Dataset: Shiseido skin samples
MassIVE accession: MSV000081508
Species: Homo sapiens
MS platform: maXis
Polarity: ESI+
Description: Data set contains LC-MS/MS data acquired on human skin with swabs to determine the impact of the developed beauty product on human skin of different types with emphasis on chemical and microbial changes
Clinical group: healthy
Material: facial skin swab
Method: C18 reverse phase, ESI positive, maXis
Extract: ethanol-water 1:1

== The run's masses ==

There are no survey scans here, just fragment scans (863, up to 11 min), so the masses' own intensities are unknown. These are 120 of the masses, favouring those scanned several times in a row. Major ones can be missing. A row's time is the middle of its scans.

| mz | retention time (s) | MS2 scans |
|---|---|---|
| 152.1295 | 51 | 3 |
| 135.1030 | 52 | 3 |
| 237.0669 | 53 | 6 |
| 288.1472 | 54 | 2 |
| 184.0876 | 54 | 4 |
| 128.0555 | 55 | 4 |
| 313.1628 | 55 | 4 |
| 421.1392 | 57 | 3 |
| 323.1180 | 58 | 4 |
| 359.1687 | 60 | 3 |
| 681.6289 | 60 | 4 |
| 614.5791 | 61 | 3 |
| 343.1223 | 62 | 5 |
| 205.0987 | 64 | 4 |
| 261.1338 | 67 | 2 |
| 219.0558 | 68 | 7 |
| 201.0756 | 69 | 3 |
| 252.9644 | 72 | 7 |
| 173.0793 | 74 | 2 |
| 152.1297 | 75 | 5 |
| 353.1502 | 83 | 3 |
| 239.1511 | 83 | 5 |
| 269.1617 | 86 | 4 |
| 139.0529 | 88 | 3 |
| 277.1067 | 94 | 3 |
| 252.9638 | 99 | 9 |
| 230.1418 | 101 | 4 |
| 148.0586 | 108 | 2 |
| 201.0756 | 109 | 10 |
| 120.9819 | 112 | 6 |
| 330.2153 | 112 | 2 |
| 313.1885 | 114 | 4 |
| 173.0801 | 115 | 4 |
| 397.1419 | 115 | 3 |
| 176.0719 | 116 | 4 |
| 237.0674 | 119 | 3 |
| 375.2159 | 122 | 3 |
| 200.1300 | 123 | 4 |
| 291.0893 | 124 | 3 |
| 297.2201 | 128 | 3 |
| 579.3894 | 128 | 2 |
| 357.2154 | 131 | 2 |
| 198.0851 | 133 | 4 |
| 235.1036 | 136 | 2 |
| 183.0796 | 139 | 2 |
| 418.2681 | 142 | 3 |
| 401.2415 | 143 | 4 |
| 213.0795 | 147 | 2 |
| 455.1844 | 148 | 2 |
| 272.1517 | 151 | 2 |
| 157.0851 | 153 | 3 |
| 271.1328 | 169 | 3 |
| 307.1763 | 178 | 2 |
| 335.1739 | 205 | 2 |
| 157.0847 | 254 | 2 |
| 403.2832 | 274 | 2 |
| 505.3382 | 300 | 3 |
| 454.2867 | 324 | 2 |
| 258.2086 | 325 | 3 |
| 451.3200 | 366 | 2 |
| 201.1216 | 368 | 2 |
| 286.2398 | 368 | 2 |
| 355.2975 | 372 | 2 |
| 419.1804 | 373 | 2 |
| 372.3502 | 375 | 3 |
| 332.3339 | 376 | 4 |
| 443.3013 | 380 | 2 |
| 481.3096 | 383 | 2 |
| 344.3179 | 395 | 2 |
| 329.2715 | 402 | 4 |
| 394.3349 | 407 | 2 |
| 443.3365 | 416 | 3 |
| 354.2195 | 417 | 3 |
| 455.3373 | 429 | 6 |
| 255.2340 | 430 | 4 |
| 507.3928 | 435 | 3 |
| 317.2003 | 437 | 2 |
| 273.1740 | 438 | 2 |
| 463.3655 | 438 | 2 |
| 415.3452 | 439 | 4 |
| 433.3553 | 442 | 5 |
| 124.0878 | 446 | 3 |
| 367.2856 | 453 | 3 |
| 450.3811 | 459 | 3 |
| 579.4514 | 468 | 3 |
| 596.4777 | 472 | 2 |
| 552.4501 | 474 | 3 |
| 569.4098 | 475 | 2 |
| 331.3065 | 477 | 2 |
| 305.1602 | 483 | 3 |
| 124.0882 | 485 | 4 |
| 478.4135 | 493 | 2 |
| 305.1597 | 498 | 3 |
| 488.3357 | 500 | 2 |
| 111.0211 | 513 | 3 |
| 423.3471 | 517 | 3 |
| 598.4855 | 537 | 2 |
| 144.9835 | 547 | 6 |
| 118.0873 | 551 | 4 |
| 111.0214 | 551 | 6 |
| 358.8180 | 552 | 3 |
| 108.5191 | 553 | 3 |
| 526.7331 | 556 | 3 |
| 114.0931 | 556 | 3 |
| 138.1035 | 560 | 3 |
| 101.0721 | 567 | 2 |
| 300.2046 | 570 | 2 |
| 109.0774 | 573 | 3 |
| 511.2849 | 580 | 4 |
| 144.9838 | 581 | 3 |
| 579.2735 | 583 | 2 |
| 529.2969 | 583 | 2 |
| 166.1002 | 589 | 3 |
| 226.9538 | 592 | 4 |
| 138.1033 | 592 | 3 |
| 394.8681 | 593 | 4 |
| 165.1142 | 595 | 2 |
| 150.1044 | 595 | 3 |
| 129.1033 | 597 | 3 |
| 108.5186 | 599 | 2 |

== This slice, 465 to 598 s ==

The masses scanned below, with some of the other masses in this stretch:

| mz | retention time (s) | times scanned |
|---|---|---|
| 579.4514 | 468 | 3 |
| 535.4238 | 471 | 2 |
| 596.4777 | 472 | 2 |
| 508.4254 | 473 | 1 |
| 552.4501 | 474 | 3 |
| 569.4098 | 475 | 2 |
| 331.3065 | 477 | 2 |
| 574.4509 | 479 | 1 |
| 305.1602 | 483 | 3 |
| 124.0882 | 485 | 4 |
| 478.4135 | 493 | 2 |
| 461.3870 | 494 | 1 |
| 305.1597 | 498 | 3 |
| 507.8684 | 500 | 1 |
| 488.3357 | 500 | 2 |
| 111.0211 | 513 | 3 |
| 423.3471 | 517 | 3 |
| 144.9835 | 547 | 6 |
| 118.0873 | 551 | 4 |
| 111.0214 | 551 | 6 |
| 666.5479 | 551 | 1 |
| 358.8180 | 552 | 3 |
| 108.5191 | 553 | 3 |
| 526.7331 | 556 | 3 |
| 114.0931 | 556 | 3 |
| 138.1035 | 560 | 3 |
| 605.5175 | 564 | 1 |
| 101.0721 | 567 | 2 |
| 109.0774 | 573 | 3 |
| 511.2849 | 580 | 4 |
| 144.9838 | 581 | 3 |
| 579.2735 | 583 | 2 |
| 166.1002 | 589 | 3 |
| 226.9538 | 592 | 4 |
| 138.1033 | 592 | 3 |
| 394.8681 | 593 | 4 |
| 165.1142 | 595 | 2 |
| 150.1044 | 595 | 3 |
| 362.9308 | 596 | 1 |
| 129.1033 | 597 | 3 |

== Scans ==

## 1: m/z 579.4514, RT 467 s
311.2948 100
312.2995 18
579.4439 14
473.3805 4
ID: Best ion formula, uncertain: C31H63O9+. (p = 0.60).
Assigned peaks: 579.4439 = C31H63O9+ (precursor) | 311.2948 = C20H39O2+
Possible structures for C31H62O9 [M+H]+ (probability): CCCCCCCCCCCCCCCCCC(=O)OCCOCC(COCCOCCOCCO)OCCO (in silico) (0.10) | something else (0.90)

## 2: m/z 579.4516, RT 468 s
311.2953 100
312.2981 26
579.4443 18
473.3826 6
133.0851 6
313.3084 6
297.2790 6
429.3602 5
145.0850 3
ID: Best ion formula, uncertain: C31H63O9+. (p = 0.60).
Assigned peaks: 579.4443 = C31H63O9+ (precursor) | 473.3826 = C27H53O6+ loss of C4H10O3 | 429.3602 = C25H49O5+ loss of C6H14O4 | 313.3084 = C20H41O2+ | 311.2953 = C20H39O2+ | 297.2790 = C19H37O2+
Possible structures for C31H62O9 [M+H]+ (probability): CCCCCCCCCCCCCCCCCC(=O)OCCOCC(COCCOCCOCCO)OCCO (in silico) (0.10) | something else (0.90)

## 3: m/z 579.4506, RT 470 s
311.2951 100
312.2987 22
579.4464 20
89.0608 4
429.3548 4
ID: Best ion formula, uncertain: C31H63O9+. (p = 0.60).
Assigned peaks: 579.4464 = C31H63O9+ (precursor) | 429.3548 = C25H49O5+ loss of C6H14O4 | 311.2951 = C20H39O2+
Possible structures for C31H62O9 [M+H]+ (probability): CCCCCCCCCCCCCCCCCC(=O)OCCOCC(COCCOCCOCCO)OCCO (in silico) (0.10) | something else (0.90)

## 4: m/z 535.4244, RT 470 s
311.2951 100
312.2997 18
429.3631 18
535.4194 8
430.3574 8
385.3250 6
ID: C29H59O8+; most likely C29H58O8 as [M+H]+. No structure assigned. A better scan would help confirm this. (p = 0.90).
Assigned peaks: 535.4194 = C29H59O8+ (precursor) | 311.2951 = C20H39O2+

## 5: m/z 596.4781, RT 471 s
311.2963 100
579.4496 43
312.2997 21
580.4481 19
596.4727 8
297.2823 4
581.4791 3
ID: Best ion formula, uncertain: C31H66NO9+. (p = 0.56).
Assigned peaks: 596.4727 = C31H66NO9+ (precursor) | 580.4481 = C30H62NO9+ loss of CH4 | 579.4496 = C31H63O9+ loss of NH3 | 311.2963 = C20H39O2+
Possible structures for C31H62O9 [M+NH4]+ (probability): CCCCCCCCCCCCCCCCCC(=O)OCCOCC(COCCOCCOCCO)OCCO (in silico) (0.10) | CCCCCCCCCCCCCCCCCC(=O)OCCOCC(O)COCCOCCOCCOCCO (in silico) (0.03) | something else (0.87)

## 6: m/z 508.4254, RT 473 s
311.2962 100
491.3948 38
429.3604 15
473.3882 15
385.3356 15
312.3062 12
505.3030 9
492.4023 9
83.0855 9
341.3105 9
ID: Neutral losses: NH3 to 491.3948, H2O + NH3 to 473.3882. Fragments with one fitting formula: 83.0855 C6H11+.

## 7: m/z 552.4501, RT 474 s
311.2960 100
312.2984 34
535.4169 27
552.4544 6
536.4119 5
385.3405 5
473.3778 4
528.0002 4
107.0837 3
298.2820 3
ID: Comes out with scan 4, and the two masses fit one molecule, C29H58O8, as [M+H]+ there and [M+NH4]+ here. So this ion is probably C29H62NO8+.

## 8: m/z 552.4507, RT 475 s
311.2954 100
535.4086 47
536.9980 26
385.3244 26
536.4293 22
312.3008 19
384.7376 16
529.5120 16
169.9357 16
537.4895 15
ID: Appears at about the same time as scan 4, and the two masses fit one molecule, C29H58O8, as [M+H]+ there and [M+NH4]+ here. The ion is then C29H62NO8+.

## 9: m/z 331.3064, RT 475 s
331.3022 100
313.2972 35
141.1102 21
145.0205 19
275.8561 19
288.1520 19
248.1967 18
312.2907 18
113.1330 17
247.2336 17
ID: Neutral losses: H2O to 313.2972. Fragments with one fitting formula: 113.1330 C8H17+.

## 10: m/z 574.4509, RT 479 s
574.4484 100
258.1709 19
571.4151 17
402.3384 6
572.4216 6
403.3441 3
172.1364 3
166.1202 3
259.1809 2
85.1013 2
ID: Fragments with one fitting formula: 85.1013 C6H13+.

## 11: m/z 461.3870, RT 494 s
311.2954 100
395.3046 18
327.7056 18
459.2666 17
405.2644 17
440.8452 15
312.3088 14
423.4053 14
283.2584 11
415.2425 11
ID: Best ion formula, uncertain: C26H53O6+. Much of the strong signal is not assigned to this ion.

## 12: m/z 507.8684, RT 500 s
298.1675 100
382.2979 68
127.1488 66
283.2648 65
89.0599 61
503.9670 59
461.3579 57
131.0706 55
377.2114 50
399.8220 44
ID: Fragments with one fitting formula: 127.1488 C9H19+, 89.0599 C4H9O2+.

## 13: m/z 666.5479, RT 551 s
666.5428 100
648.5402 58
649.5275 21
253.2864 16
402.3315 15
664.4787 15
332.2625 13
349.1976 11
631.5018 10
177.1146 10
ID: Neutral losses: H2O to 648.5402.

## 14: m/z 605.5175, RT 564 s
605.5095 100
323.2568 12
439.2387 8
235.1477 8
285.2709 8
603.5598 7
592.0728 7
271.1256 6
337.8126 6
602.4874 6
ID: Best ion formula, uncertain: C36H70NaO5+. This ion alone may not settle the call.

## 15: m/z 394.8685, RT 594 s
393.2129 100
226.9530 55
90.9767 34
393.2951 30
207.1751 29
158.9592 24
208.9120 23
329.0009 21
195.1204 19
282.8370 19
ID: Reads as inorganic or metal-containing ion. A better scan would help confirm this. (p = 0.74)

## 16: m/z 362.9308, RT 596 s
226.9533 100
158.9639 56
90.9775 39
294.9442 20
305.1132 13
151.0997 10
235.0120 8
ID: Reads as salt cluster ion (C2H9O10SNa6+). (p = 0.97)

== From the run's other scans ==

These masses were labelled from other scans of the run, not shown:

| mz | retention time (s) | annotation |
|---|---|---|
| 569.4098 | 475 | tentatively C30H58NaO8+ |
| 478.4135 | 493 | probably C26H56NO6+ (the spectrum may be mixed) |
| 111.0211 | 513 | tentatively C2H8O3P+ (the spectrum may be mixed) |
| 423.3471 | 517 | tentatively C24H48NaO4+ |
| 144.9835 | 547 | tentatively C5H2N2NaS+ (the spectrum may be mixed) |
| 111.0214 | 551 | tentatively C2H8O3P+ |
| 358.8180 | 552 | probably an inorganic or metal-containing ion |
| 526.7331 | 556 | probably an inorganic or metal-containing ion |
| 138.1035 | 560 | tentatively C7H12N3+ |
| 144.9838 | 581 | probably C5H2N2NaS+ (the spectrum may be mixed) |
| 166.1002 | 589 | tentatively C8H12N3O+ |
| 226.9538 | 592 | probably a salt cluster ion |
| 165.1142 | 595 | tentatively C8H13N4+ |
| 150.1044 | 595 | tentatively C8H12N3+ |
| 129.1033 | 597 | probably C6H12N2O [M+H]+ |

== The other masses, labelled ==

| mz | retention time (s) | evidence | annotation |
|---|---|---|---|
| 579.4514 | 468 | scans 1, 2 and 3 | tentatively C31H63O9+ |
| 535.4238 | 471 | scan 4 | probably C29H58O8 [M+H]+ |
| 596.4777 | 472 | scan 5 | tentatively C31H66NO9+ |
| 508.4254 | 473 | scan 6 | no label |
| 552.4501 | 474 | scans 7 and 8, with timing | probably [M+NH4]+ of the molecule that gives 535.4238 (C29H58O8) |
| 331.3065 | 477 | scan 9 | no label |
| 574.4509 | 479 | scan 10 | no label |
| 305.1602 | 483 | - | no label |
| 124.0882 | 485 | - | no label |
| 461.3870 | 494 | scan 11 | tentatively C26H53O6+ (the spectrum may be mixed) |
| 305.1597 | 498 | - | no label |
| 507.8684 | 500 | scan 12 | no label |
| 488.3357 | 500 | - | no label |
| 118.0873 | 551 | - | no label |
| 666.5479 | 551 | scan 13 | no label |
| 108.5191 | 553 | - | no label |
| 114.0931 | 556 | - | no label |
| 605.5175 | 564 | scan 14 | tentatively C36H70NaO5+ |
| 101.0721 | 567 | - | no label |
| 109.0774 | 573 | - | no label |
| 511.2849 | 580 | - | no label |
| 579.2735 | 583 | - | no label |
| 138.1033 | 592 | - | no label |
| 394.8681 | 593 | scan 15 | probably an inorganic or metal-containing ion |
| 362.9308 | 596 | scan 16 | probably a salt cluster ion |

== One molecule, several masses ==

- At 471 s, 2 masses probably come from one molecule, C29H58O8: 535.4238 [M+H]+ and 552.4501 [M+NH4]+.